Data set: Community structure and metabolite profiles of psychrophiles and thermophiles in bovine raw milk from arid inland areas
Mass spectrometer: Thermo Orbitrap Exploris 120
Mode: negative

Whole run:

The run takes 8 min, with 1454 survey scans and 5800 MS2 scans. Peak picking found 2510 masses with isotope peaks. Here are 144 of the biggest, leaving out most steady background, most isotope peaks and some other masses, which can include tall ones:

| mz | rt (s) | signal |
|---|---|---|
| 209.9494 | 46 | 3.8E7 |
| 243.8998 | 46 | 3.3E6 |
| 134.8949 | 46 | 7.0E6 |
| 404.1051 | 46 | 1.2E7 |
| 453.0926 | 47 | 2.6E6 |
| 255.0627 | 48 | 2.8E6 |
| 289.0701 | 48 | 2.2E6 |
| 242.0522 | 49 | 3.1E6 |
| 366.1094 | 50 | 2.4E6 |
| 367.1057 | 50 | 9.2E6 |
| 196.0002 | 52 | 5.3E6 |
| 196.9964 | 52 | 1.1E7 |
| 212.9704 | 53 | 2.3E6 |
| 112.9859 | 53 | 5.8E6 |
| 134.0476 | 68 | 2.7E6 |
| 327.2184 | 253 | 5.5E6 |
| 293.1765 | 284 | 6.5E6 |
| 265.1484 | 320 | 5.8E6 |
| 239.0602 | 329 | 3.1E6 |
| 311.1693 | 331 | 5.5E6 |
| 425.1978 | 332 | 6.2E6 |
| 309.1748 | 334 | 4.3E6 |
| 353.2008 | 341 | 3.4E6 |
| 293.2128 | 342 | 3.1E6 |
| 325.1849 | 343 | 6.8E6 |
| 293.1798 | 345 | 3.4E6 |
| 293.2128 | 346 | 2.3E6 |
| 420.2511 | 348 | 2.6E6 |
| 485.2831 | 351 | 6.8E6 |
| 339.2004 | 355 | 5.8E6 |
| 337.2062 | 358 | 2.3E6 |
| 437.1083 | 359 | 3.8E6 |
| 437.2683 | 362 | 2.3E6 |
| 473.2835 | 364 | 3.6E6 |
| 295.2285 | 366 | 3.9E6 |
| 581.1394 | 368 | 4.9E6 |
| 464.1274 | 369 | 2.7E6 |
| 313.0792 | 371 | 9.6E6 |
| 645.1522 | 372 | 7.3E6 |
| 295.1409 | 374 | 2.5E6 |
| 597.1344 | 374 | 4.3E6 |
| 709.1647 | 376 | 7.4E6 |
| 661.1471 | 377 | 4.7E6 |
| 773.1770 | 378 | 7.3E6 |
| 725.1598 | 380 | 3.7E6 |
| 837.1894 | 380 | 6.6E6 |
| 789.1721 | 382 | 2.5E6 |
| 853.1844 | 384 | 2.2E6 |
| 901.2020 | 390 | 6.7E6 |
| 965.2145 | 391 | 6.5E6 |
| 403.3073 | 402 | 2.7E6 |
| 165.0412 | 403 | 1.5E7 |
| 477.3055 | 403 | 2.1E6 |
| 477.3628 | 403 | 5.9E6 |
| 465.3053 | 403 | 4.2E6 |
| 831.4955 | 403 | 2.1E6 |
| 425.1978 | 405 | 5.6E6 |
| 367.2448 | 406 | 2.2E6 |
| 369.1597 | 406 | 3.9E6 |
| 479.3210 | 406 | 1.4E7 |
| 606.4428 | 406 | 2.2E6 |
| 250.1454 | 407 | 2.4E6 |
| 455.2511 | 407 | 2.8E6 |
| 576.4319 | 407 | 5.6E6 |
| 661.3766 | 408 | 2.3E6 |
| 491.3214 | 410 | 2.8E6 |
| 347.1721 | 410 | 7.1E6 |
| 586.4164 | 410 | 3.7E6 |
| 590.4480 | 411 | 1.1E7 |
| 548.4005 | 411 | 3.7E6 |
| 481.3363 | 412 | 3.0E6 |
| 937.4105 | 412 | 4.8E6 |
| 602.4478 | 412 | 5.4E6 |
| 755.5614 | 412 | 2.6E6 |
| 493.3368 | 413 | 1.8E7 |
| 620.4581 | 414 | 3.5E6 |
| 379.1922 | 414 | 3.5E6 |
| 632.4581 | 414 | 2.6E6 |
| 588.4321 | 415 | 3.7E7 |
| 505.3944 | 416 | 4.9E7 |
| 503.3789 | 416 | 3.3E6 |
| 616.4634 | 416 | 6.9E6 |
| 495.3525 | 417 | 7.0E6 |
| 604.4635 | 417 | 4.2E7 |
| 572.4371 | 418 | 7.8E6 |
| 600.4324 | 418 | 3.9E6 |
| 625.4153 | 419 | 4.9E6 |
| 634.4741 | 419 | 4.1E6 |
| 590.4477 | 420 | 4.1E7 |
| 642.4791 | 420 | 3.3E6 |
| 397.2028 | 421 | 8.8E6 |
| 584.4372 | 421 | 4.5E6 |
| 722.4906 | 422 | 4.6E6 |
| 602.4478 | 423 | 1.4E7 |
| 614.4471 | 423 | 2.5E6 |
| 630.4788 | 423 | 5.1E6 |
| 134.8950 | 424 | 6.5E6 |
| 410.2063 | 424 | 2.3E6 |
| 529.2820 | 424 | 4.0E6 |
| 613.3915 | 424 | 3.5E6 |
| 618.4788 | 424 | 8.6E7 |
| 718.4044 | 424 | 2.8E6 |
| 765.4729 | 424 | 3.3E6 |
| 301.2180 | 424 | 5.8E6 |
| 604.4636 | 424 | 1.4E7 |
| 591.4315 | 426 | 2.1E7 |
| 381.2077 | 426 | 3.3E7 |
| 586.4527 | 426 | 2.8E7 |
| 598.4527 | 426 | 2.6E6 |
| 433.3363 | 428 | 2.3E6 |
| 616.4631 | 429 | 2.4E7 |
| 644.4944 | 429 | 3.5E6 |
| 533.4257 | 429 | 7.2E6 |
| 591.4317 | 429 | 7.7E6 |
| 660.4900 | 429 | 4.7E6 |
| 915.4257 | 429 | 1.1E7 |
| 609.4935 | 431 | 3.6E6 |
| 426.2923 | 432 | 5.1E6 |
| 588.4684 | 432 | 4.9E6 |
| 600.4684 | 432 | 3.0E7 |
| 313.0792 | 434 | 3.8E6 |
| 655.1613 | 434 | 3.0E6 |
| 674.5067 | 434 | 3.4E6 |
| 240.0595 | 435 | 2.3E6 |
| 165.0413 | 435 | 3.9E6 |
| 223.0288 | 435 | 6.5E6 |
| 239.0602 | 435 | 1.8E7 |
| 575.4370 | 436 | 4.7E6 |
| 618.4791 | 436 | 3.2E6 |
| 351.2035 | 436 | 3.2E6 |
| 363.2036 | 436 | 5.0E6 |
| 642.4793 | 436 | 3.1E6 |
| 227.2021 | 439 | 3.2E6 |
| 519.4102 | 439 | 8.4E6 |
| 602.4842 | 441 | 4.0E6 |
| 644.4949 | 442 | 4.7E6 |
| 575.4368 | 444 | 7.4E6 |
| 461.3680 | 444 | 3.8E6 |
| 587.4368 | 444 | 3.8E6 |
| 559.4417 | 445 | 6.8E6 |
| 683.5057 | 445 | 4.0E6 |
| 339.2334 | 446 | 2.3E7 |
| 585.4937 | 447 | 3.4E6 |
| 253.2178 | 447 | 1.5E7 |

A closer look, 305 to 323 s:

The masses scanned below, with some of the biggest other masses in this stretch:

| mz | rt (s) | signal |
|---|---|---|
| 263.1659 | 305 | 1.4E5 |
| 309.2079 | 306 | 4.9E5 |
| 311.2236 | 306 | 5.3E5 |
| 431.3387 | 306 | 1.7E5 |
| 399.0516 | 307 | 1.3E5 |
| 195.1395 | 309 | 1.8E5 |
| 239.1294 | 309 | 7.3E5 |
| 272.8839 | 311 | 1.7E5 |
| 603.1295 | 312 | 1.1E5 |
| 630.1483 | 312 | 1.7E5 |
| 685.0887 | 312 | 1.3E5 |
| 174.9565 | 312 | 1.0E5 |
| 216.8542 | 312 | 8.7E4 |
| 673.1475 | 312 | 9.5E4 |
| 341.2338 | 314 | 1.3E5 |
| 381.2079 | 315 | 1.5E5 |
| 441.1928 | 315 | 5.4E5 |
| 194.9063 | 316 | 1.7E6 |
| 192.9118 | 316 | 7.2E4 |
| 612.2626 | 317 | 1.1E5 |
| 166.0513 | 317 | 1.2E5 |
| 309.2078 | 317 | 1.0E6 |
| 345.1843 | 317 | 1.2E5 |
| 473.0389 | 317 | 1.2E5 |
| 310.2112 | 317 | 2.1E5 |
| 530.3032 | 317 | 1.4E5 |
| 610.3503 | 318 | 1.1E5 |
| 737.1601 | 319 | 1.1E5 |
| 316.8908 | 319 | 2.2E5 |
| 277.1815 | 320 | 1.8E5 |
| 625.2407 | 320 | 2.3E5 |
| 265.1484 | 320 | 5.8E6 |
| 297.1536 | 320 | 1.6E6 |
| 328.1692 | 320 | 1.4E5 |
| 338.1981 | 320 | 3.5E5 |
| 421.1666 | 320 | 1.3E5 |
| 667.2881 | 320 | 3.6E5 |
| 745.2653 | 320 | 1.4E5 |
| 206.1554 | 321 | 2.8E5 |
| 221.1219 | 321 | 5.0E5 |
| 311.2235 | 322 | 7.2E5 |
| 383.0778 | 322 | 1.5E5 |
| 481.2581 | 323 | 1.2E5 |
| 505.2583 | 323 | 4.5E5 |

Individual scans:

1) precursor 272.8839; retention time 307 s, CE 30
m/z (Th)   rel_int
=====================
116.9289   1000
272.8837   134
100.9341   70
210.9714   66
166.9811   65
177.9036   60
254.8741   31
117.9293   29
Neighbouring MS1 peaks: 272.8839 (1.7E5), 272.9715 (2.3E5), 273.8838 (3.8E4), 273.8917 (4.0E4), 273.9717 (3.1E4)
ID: Reads as inorganic or metal-containing ion. Confidence 0.80. The spectrum may be mixed.

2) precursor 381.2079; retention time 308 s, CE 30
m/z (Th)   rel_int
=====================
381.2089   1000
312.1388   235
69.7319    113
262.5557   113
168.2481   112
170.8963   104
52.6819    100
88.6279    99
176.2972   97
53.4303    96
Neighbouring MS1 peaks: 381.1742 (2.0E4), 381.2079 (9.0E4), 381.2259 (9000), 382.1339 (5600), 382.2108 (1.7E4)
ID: Tentative composition C24H29O4-. May be an in-source fragment.

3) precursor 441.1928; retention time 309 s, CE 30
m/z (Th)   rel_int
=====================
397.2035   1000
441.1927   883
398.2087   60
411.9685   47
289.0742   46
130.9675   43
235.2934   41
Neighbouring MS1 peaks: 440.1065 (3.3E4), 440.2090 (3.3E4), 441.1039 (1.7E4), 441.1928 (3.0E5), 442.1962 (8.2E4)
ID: Tentative composition C25H29O7-. A better scan would help confirm this. Confidence 0.89.
Peak assignments:
  397.2035 = C24H29O5-
  441.1927 = C25H29O7- (precursor)

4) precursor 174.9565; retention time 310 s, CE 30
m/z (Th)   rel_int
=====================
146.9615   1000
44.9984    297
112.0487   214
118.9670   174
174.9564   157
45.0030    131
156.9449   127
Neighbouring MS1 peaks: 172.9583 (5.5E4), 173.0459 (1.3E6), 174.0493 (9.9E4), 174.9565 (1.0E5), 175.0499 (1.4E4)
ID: Neutral losses: H2O to 156.9449, CO to 146.9615.

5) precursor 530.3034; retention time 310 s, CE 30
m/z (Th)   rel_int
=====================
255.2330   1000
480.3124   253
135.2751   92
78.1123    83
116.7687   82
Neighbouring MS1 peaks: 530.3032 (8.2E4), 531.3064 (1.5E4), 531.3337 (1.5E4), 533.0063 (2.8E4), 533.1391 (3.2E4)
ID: Likely the lipid LPC 16:0 (C24H50NO7P, [M+Cl]-). Confidence 0.78.
Peak assignments:
  255.2330 = C16H31O2-

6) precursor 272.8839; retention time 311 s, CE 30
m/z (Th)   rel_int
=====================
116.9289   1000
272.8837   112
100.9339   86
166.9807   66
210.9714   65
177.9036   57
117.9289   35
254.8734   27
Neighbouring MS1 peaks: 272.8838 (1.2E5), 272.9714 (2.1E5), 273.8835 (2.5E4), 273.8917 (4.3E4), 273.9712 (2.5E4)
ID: Reads as inorganic or metal-containing ion. Confidence 0.80. The spectrum may be mixed.

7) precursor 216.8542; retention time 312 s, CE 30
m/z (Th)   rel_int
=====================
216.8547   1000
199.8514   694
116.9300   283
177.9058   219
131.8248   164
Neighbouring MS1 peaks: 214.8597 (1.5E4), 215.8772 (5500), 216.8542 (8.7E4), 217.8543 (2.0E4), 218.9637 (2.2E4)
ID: Reads as inorganic or metal-containing ion. Confidence 0.65.

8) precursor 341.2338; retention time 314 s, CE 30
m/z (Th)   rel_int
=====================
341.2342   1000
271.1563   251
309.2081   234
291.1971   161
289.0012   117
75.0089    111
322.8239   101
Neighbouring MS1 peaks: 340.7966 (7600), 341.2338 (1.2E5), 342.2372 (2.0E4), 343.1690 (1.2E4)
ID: Tentative composition C19H33O5-. Confidence 0.84.
Peak assignments:
  75.0089 = C2H3O3-
  271.1563 = C14H23O5-
  291.1971 = C18H27O3-
  309.2081 = C18H29O4-
  341.2342 = C19H33O5- (precursor)

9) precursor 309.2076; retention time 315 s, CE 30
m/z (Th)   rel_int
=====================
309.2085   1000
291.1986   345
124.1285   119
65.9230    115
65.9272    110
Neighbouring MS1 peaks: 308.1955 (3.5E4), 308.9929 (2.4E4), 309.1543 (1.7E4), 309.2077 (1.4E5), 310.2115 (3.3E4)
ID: Composition C18H29O4-; not identified further.

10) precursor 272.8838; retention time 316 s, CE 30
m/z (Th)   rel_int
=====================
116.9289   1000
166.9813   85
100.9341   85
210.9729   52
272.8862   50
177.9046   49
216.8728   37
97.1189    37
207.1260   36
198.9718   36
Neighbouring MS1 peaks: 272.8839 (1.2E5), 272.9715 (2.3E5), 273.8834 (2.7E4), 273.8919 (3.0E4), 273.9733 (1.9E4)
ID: Reads as inorganic or metal-containing ion. Confidence 0.80. The spectrum may be mixed.

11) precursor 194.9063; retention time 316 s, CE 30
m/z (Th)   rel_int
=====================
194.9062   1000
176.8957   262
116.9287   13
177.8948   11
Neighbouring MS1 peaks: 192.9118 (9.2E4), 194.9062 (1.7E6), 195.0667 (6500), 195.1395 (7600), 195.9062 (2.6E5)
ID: Reads as inorganic or metal-containing ion. Confidence 0.80.

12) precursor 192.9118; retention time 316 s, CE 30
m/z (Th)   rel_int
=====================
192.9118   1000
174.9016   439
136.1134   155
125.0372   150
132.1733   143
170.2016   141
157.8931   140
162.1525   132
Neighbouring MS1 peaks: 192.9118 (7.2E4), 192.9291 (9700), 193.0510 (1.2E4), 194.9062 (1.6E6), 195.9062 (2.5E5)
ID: Reads as inorganic or metal-containing ion. A better scan would help confirm this. Confidence 0.78.

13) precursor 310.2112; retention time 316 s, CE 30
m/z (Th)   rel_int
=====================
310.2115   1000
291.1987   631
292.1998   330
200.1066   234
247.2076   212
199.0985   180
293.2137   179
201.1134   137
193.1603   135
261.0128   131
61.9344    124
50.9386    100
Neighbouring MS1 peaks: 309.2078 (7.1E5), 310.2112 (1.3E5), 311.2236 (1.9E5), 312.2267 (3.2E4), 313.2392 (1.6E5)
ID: Composition C18H29O4-; not identified further. The selected precursor is its M+1 isotope peak.

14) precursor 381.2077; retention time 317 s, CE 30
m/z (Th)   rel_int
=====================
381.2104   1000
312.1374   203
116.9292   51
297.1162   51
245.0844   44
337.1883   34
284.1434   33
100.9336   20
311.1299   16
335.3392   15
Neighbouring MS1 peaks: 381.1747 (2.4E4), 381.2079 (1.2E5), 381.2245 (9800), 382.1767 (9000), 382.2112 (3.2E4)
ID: Tentative formulas, best first: C24H29O4- 0.77. Top candidate: [M-H]- of C24H30O4.

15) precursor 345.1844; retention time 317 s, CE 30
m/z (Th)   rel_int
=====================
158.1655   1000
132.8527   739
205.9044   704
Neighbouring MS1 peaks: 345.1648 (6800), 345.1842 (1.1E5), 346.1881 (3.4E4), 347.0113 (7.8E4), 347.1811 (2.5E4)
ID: Tentative composition C18H30ClO4-. Another ion of the same compound would help confirm this. Some main peaks are unassigned, so the spectrum may be mixed.

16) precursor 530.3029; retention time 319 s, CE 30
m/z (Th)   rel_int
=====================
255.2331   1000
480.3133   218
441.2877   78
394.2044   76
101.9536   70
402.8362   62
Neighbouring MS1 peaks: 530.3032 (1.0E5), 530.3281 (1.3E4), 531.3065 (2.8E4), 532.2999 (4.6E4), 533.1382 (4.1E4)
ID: Likely the lipid LPC 16:0 (C24H50NO7P, [M+Cl]-). A better scan would help confirm this. Confidence 0.79.
Peak assignments:
  255.2331 = C16H31O2-

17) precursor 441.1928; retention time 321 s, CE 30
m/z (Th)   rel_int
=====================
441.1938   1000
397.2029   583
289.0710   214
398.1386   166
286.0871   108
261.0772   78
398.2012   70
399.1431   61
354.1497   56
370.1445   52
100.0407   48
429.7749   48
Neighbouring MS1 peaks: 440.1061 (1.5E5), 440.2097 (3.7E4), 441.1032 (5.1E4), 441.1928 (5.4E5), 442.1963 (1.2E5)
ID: C25H29O7-; most likely C25H30O7 as [M-H]-. No structure assigned. Confidence 0.95.
Peak assignments:
  261.0772 = C14H13O5-
  397.2029 = C24H29O5-
  398.1386 = C22H22O7-•
  441.1938 = C25H29O7- (precursor)

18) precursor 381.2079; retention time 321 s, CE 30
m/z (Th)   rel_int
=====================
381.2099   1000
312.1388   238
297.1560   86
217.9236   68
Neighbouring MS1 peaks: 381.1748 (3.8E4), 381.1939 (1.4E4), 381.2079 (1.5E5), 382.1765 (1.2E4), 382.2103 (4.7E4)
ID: Tentative composition C24H29O4-.

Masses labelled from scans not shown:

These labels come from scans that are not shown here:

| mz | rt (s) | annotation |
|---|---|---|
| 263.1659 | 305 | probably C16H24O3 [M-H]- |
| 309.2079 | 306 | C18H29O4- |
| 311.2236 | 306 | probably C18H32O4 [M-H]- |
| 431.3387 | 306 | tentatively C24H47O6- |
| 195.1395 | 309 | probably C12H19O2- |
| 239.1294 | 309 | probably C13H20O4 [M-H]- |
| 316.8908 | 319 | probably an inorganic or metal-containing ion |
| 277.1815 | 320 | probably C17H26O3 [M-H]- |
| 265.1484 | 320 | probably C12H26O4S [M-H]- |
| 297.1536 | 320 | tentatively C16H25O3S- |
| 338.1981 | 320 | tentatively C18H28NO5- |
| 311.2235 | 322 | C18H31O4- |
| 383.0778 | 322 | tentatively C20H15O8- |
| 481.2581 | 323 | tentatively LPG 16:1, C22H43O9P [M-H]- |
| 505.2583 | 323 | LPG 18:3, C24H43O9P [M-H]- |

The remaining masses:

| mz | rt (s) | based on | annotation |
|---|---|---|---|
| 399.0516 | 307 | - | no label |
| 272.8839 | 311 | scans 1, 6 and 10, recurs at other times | probably an inorganic or metal-containing ion (perhaps background, or a peak's tail) |
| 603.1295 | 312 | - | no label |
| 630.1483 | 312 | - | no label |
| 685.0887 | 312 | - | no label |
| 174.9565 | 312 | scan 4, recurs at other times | no label (perhaps background, or a peak's tail) |
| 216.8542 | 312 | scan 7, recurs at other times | probably an inorganic or metal-containing ion (perhaps background, or a peak's tail) |
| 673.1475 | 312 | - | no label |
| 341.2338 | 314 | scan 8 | tentatively C19H33O5- |
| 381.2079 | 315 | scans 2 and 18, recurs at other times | tentatively C24H29O4- (perhaps background, or a peak's tail) |
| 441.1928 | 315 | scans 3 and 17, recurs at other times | probably C25H30O7 [M-H]- (perhaps background, or a peak's tail) |
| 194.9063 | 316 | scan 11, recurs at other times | probably an inorganic or metal-containing ion (perhaps background, or a peak's tail) |
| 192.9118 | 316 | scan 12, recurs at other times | probably an inorganic or metal-containing ion (perhaps background, or a peak's tail) |
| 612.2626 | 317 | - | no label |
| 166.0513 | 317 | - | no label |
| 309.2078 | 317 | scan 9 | probably C18H29O4- |
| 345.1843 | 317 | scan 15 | tentatively C18H30ClO4- (the spectrum may be mixed) |
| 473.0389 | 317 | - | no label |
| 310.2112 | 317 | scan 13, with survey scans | probably an isotope peak of 309.2078 |
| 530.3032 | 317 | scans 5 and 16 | likely LPC 16:0, C24H50NO7P [M+Cl]- |
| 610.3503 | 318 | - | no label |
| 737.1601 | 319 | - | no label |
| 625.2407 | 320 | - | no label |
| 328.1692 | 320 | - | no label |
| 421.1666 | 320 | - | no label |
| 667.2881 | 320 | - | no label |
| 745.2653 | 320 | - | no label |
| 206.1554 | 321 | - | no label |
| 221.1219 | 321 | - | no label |